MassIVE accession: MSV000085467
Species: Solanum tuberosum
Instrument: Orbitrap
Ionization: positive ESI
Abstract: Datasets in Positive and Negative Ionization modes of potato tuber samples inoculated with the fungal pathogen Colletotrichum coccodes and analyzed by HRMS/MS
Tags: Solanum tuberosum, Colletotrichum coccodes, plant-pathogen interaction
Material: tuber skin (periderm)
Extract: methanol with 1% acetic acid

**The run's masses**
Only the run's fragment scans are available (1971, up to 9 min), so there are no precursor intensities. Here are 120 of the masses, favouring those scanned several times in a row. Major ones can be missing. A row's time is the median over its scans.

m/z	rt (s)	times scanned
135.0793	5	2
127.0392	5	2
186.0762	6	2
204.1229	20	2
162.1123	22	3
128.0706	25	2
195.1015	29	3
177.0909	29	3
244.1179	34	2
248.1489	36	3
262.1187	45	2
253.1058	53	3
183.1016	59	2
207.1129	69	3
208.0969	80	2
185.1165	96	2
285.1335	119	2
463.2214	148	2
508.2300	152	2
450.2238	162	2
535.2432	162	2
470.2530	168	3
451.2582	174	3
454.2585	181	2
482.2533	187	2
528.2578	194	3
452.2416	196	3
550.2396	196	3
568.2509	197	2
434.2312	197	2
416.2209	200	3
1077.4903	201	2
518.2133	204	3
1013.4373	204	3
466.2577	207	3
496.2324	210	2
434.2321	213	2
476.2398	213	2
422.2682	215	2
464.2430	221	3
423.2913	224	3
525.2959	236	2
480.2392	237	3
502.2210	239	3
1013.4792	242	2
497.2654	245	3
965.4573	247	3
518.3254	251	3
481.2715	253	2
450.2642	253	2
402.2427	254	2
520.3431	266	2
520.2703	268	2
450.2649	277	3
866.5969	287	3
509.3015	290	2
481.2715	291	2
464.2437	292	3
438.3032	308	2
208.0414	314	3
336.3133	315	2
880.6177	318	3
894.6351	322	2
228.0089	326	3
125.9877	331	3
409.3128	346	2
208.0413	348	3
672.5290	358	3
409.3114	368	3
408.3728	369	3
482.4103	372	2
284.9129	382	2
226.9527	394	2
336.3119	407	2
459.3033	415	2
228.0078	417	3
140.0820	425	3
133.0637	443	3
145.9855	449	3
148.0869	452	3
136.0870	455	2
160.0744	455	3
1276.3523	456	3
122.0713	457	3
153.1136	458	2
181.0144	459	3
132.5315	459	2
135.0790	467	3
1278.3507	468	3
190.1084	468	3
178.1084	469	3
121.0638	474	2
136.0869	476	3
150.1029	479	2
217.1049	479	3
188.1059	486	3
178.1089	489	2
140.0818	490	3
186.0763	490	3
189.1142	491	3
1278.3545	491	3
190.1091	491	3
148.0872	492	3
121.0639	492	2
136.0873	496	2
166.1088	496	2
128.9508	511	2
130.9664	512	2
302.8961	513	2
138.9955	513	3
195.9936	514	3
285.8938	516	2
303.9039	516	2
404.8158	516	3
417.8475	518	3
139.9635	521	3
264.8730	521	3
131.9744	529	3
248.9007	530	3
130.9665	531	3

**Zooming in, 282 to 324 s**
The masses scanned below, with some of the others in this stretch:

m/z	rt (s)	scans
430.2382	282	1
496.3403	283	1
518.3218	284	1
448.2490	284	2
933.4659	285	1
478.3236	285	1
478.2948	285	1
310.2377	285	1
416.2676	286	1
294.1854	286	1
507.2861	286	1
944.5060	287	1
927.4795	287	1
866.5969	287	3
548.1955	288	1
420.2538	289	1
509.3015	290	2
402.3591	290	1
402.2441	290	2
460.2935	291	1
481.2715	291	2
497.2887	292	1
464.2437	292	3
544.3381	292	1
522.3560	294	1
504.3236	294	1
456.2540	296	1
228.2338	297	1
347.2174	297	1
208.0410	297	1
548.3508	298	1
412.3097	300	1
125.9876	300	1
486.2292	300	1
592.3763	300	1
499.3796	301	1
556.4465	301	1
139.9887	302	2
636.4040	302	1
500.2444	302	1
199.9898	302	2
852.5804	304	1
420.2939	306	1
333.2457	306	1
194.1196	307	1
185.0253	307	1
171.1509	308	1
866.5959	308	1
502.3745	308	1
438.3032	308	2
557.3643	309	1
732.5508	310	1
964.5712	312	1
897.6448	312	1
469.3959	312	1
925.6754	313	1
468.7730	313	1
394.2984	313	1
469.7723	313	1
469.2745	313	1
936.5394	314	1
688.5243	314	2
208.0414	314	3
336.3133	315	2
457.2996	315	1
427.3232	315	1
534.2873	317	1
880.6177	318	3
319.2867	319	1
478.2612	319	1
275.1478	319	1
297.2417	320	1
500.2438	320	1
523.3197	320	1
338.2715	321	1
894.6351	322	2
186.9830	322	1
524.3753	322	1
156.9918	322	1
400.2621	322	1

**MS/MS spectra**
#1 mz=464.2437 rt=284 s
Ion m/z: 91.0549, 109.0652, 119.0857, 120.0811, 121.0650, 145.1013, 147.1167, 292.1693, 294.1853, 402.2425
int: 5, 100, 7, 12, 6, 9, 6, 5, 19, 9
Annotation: Tentative composition C28H34NO5+. Another ion of the same compound would help confirm this. Confidence 0.88.

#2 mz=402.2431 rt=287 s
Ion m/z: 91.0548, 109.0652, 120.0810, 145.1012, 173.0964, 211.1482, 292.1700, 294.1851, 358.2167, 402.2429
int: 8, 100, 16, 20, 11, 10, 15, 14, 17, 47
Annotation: Peaks explained: 145.1012 C11H13+, 109.0652 C7H9O+. Composition C27H32NO2+; not identified further. Confidence 0.94.

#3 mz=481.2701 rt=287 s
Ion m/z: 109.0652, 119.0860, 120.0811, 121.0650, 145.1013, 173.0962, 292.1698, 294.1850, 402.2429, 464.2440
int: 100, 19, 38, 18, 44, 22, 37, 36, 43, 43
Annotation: Ion C28H37N2O5+, likely [M+NH4]+ of C28H33NO5; structure open. Confidence 0.95.
Possible structures for C28H33NO5 [M+NH4]+ (probability):
  cytochalasin Z16, CC1=CC2C=CCC(C)C(=O)C(C)C=COC(=O)OC23C(=O)NC(Cc2ccccc2)C3C1C (21%)
  something else (79%)

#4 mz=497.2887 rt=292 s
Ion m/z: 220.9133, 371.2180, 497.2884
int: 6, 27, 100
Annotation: Tentative composition C28H42NaO6+. Another ion of the same compound would help confirm this. Confidence 0.75.

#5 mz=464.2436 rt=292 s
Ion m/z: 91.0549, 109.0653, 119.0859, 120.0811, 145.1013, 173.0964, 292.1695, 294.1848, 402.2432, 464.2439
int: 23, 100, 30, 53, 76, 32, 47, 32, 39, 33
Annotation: Appears at about the same time as scan 3, and the two masses fit one molecule, C28H33NO5, as [M+NH4]+ there and [M+H]+ here. The ion is then C28H34NO5+.
Possible structures for C28H33NO5 [M+H]+ (probability):
  Arundisin F, CC1=CCOC(=O)OC23C(=O)NC(Cc4ccccc4)C2C(C)C(C)=CC3C=CCC(C)C1=O (25%)
  CC1=CCC(=O)OC23C(=O)NC(Cc4ccccc4)C2C(C)C2(C)OC2C3C=CCC(C)C1=O (5%)
  something else (70%)

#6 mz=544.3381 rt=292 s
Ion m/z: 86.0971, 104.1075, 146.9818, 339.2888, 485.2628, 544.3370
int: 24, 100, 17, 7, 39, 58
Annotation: The precursor loses C3H9N (trimethylamine) to 485.2628. Characteristic ions: 104.1075 choline. [M+Na]+ of LPC 18:1, C26H52NO7P; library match, given at the level the spectrum supports. Double-bond position and branching are not determined.

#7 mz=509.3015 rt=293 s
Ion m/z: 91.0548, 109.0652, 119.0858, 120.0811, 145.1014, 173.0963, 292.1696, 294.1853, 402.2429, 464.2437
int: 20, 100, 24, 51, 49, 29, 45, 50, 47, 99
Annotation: Losses from the precursor: C2H7N to 464.2437. Low-mass fragments fit 145.1014 C11H13+, 120.0811 C8H10N+, 119.0858 C9H11+, 91.0548 C7H7+. Possible markers: 120.0811 (phenylalanine immonium), 91.0548 (benzyl or tropylium). Formula candidates: C30H41N2O5+, score 0.23.

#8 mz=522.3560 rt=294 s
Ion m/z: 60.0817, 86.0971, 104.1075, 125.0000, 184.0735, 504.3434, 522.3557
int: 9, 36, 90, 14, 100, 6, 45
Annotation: Comes out with scan 6, and together they fit one molecule, C26H52NO7P, as [M+Na]+ there and [M+H]+ here. Assigned ions: 504.3434 C26H51NO6P+, 184.0735 C5H15NO4P+, 125.0000 C2H6O4P+, 104.1075 C5H14NO+, 86.0971 C5H12N+, 60.0817 C3H10N+. Lipid: LPC 18:1 (C26H52NO7P, [M+H]+). Double-bond position and branching are not determined.

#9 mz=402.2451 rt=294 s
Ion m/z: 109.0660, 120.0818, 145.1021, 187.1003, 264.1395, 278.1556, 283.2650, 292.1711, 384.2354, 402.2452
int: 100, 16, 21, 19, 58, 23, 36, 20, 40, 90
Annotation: Losses from the precursor: H2O to 384.2354. Tentative composition C27H32NO2+. A better scan would help confirm this. Confidence 0.74.

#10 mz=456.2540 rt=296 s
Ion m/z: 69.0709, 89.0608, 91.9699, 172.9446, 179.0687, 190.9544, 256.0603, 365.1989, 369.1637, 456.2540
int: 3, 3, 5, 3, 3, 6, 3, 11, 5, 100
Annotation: Low-mass fragments fit 89.0608 C4H9O2+, 69.0709 C5H9+. Possible markers: 89.0608 (polyethylene glycol unit).

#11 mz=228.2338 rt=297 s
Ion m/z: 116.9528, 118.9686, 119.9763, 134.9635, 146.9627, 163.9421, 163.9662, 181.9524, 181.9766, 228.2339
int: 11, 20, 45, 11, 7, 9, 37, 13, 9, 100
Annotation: Likely inorganic or metal-containing ion. Confidence 0.80.

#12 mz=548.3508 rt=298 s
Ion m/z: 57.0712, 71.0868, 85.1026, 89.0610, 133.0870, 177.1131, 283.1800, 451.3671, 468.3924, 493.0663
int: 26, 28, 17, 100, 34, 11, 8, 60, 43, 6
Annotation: Low-mass fragments fit 133.0870 C6H13O3+, 89.0610 C4H9O2+. Possible markers: 133.0870 (polyethylene glycol unit), 89.0610 (polyethylene glycol unit).

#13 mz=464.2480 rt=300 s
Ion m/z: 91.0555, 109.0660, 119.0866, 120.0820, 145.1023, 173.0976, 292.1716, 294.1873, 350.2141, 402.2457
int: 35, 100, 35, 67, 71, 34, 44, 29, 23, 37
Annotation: This mass peaks at the same time as that of scan 3, and together they fit one molecule, C28H33NO5, as [M+NH4]+ there and [M+H]+ here. Without that clue: Low-mass fragments fit 145.1023 C11H13+, 120.0820 C8H10N+, 119.0866 C9H11+, 109.0660 C7H9O+, 91.0555 C7H7+. Possible markers: 120.0820 (phenylalanine immonium), 91.0555 (benzyl or tropylium). Formula candidates: C25H38NO5S+, score 0.22.

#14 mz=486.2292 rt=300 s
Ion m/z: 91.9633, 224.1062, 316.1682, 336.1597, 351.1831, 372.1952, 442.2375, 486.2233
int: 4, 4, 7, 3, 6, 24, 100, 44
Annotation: Formula candidates: C30H32NO5+, score 0.25.

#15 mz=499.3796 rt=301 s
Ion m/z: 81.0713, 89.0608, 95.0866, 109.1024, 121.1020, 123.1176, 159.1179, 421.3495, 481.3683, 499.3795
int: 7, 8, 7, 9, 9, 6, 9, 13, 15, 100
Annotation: Assigned product ions: 481.3683 C32H49O3+, 421.3495 C30H45O+, 159.1179 C12H15+, 109.1024 C8H13+. Composition C32H51O4+; not identified further. Confidence 0.97.

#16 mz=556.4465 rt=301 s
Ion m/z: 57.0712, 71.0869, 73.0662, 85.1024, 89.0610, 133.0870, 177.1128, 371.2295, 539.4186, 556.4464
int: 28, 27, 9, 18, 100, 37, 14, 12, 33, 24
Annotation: Assigned product ions: 133.0870 C6H13O3+, 89.0610 C4H9O2+. [M+NH4]+ of C28H58O9; probably Octaethylene glycol monododecyl ether, CCCCCCCCCCCCOCCOCCOCCOCCOCCOCCOCCOCCO or a near isomer. Confidence 0.73. Likely class: Organooxygen compounds.

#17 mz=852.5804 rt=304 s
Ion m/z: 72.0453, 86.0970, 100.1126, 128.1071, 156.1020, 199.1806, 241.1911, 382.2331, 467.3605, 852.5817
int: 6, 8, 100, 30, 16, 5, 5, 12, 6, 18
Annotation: Low-mass fragments fit 100.1126 C6H14N+, 86.0970 C5H12N+, 72.0453 C3H6NO+.

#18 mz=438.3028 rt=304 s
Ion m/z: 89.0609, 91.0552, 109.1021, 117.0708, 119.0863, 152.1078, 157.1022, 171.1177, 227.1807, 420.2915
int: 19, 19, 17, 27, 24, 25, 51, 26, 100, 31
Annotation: Low-mass fragments fit 171.1177 C13H15+, 157.1022 C12H13+, 152.1078 C9H14NO+, 119.0863 C9H11+, 117.0708 C9H9+.

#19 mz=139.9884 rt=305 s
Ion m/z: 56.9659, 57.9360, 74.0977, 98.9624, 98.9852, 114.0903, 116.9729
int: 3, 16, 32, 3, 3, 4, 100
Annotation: Likely inorganic or metal-containing ion. A better scan would help confirm this. Confidence 0.52.

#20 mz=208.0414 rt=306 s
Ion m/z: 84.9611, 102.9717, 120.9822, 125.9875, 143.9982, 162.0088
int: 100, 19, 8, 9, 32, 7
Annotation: Likely inorganic or metal-containing ion. Confidence 0.80.

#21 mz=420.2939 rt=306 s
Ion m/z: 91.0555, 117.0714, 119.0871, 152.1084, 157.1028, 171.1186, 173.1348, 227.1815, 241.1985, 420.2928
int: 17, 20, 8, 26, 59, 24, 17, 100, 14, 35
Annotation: Low-mass fragments fit 152.1084 C9H14NO+, 91.0555 C7H7+. Possible markers: 91.0555 (benzyl or tropylium).

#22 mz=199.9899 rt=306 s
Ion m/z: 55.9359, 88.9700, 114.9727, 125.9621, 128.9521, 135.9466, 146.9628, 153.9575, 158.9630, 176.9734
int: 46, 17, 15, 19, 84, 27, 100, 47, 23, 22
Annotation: Likely inorganic or metal-containing ion. Confidence 0.80.

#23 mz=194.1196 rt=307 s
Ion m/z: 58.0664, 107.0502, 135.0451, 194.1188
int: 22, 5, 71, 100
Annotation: Assigned product ions: 135.0451 C8H7O2+, 107.0502 C7H7O+. Composition C11H16NO2+; not identified further. Confidence 0.92.

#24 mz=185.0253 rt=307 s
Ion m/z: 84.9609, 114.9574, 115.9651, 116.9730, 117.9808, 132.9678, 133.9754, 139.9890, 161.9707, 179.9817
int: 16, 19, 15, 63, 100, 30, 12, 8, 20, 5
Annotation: Likely inorganic or metal-containing ion. Confidence 0.80.

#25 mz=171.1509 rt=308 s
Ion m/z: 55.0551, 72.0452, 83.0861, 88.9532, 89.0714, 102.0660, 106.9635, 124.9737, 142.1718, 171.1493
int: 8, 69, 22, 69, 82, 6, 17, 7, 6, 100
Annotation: Low-mass fragments fit 89.0714 C3H9N2O+, 83.0861 C6H11+, 72.0452 C3H6NO+, 55.0551 C4H7+.

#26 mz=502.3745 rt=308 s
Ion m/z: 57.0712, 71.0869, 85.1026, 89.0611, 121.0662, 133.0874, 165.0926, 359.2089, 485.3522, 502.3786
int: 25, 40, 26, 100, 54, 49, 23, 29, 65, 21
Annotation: Low-mass fragments fit 165.0926 C10H13O2+, 133.0874 C6H13O3+, 121.0662 C8H9O+. Possible markers: 133.0874 (polyethylene glycol unit).

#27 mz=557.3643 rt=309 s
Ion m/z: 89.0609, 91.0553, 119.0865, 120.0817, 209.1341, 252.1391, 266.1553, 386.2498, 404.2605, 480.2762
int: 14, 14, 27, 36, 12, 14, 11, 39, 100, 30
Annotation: Low-mass fragments fit 120.0817 C8H10N+, 119.0865 C9H11+, 91.0553 C7H7+, 89.0609 C4H9O2+. Possible markers: 120.0817 (phenylalanine immonium).

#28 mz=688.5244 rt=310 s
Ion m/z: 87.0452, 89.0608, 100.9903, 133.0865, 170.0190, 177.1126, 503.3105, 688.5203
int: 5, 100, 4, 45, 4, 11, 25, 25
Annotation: Assigned product ions: 503.3105 C22H47O12+, 177.1126 C8H17O4+, 133.0865 C6H13O3+, 89.0608 C4H9O2+. Ion C34H74NO12+, likely [M+NH4]+ of C34H70O12; structure open. Confidence 0.88.
Possible structures for C34H70O12 [M+NH4]+ (probability):
  CCCCCCCCCCCCOCCOCCOCCOCCOCCOCCOCCOCCOCCOCCOCCO (32%)
  CCCCCCCCCCC(C)OCCOCCOCCOCCOCCOCCOCCOCCOCCOCCOCCO (in silico) (4%)
  something else (64%)

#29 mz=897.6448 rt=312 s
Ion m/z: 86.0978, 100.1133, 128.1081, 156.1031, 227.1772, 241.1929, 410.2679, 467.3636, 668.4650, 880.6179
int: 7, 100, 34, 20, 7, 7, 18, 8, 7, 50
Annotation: Losses from the precursor: NH3 to 880.6179. Low-mass fragments fit 156.1031 C8H14NO2+, 128.1081 C7H14NO+, 100.1133 C6H14N+.

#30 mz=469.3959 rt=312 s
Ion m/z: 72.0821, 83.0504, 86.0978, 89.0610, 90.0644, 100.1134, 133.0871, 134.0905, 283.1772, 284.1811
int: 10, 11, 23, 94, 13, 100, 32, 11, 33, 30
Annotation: Low-mass fragments fit 133.0871 C6H13O3+, 100.1134 C6H14N+, 89.0610 C4H9O2+, 83.0504 C5H7O+. Possible markers: 133.0871 (polyethylene glycol unit), 89.0610 (polyethylene glycol unit).

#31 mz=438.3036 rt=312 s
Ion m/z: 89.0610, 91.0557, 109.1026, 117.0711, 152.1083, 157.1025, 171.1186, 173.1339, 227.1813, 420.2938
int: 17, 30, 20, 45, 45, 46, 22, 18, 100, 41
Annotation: Losses from the precursor: H2O to 420.2938. Low-mass fragments fit 173.1339 C13H17+, 157.1025 C12H13+, 152.1083 C9H14NO+, 117.0711 C9H9+, 89.0610 C4H9O2+. Possible markers: 89.0610 (polyethylene glycol unit).

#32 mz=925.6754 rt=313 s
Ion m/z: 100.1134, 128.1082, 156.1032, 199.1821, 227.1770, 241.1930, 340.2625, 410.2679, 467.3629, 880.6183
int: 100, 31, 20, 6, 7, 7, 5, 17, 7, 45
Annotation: Losses from the precursor: C2H7N to 880.6183. Low-mass fragments fit 156.1032 C8H14NO2+, 128.1082 C7H14NO+, 100.1134 C6H14N+.

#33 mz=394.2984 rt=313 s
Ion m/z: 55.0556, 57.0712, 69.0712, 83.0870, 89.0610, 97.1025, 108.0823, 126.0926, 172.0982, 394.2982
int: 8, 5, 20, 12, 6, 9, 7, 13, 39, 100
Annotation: Low-mass fragments fit 172.0982 C8H14NO3+, 126.0926 C7H12NO+, 97.1025 C7H13+, 89.0610 C4H9O2+.

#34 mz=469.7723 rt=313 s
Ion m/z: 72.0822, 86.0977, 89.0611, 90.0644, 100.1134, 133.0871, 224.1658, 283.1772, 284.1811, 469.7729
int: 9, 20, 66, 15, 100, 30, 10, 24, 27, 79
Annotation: Low-mass fragments fit 133.0871 C6H13O3+, 100.1134 C6H14N+, 89.0611 C4H9O2+, 86.0977 C5H12N+. Possible markers: 133.0871 (polyethylene glycol unit), 89.0611 (polyethylene glycol unit), 86.0977 (leucine or isoleucine immonium).

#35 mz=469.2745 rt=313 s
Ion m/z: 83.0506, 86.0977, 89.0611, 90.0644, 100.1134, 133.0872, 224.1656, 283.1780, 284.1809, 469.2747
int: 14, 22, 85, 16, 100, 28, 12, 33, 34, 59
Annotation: Low-mass fragments fit 133.0872 C6H13O3+, 100.1134 C6H14N+, 86.0977 C5H12N+. Possible markers: 133.0872 (polyethylene glycol unit), 86.0977 (leucine or isoleucine immonium).

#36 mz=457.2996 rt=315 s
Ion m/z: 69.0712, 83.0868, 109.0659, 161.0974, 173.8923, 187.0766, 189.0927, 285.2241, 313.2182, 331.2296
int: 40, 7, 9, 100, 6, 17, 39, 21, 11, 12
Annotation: Low-mass fragments fit 109.0659 C7H9O+, 83.0868 C6H11+.

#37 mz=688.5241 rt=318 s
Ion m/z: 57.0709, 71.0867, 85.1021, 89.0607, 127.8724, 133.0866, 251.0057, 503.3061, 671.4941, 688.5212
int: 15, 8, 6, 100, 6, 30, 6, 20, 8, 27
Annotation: Assigned product ions: 503.3061 C22H47O12+, 133.0866 C6H13O3+, 89.0607 C4H9O2+. Ion C34H74NO12+, likely [M+NH4]+ of C34H70O12; structure open. Confidence 0.84.
Possible structures for C34H70O12 [M+NH4]+ (probability):
  CCCCCCCCCCCCOCCOCCOCCOCCOCCOCCOCCOCCOCCOCCOCCO (30%)
  CCCCCCCCCCC(C)OCCOCCOCCOCCOCCOCCOCCOCCOCCOCCOCCO (in silico) (4%)
  something else (66%)

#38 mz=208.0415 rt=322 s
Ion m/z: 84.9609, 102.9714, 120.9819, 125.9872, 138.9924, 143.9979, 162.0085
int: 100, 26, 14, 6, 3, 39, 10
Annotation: Likely inorganic or metal-containing ion. Confidence 0.80.

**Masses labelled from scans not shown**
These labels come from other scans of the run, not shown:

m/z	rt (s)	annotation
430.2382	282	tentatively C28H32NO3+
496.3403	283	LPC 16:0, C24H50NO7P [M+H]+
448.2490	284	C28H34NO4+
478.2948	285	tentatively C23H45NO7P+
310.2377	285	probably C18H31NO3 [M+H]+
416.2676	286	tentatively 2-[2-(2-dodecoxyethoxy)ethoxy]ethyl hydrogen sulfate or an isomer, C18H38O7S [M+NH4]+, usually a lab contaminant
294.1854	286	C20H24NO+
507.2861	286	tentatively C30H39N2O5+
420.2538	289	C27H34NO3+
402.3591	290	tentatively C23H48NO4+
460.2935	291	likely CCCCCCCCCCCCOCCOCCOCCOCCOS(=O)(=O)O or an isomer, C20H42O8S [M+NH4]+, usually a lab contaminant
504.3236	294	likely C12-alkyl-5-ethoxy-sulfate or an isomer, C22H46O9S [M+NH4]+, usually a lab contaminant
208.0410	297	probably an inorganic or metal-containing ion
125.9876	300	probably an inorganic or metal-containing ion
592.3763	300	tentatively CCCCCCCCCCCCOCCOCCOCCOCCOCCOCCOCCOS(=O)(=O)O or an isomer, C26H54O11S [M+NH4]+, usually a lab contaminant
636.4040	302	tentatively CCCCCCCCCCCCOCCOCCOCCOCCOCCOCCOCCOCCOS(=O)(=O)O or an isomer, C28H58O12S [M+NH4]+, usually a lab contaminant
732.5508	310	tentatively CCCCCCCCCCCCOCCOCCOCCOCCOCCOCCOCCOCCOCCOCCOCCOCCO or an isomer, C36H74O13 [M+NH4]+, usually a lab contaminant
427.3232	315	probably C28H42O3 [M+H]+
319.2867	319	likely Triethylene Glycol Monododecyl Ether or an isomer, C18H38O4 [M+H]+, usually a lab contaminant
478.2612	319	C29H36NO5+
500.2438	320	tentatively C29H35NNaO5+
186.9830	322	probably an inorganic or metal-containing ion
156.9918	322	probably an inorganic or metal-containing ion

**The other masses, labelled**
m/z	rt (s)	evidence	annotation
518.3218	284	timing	probably [M+Na]+ of the molecule that gives 496.3403 (LPC 16:0)
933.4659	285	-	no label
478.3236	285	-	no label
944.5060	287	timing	probably [2M+NH4]+ of the molecule that gives 481.2715 (C28H33NO5)
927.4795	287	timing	probably [2M+H]+ of the molecule that gives 481.2715 (C28H33NO5)
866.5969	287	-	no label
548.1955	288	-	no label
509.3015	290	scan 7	no label
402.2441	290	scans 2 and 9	C27H32NO2+
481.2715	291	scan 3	probably C28H33NO5 [M+NH4]+
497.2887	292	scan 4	tentatively C28H42NaO6+
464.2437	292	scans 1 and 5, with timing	probably [M+H]+ of the molecule that gives 481.2715 (C28H33NO5)
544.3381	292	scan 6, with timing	probably [M+Na]+ of the molecule that gives 522.3560 (LPC 18:1)
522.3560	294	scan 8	LPC 18:1, C26H52NO7P [M+H]+
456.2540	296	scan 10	no label
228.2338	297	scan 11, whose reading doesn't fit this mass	no label
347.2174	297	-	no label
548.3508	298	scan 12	no label
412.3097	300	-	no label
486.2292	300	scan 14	no label
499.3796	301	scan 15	C32H51O4+
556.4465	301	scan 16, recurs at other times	likely Octaethylene glycol monododecyl ether or an isomer, C28H58O9 [M+NH4]+, usually a lab contaminant (perhaps background, or a peak's tail)
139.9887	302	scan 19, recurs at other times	probably an inorganic or metal-containing ion (perhaps background, or a peak's tail)
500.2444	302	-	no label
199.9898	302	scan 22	probably an inorganic or metal-containing ion
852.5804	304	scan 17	no label
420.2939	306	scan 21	no label
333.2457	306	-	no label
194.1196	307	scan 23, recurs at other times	C11H16NO2+ (perhaps background, or a peak's tail)
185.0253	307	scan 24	probably an inorganic or metal-containing ion
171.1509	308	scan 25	no label
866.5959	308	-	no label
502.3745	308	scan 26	no label
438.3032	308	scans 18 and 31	no label
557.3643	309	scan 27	no label
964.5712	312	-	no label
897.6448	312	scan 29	no label
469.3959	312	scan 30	no label
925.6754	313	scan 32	no label
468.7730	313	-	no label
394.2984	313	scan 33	no label
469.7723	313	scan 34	no label
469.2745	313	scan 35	no label
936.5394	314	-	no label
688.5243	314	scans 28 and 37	probably C34H70O12 [M+NH4]+
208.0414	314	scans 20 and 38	probably an inorganic or metal-containing ion
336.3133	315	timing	probably [M+NH4]+ of the molecule that gives 319.2867 (likely Triethylene Glycol Monododecyl Ether or an isomer), usually a lab contaminant
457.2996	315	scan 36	no label
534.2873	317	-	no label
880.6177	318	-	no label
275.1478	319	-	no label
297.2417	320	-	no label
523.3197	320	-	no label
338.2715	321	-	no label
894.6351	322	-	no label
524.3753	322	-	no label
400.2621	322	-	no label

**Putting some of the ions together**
- At 283 s, 2 masses probably come from one molecule, LPC 16:0 (C24H50NO7P): 496.3403 [M+H]+ and 518.3218 [M+Na]+.
- At 291 s, 4 masses probably come from one molecule, C28H33NO5: 481.2715 [M+NH4]+, 464.2437 [M+H]+, 927.4795 [2M+H]+ and 944.5060 [2M+NH4]+.
- At 294 s, 2 masses probably come from one molecule, LPC 18:1 (C26H52NO7P): 522.3560 [M+H]+ and 544.3381 [M+Na]+.
- At 319 s, 2 masses probably come from one molecule, likely Triethylene Glycol Monododecyl Ether or an isomer (C18H38O4), usually a lab contaminant: 319.2867 [M+H]+ and 336.3133 [M+NH4]+.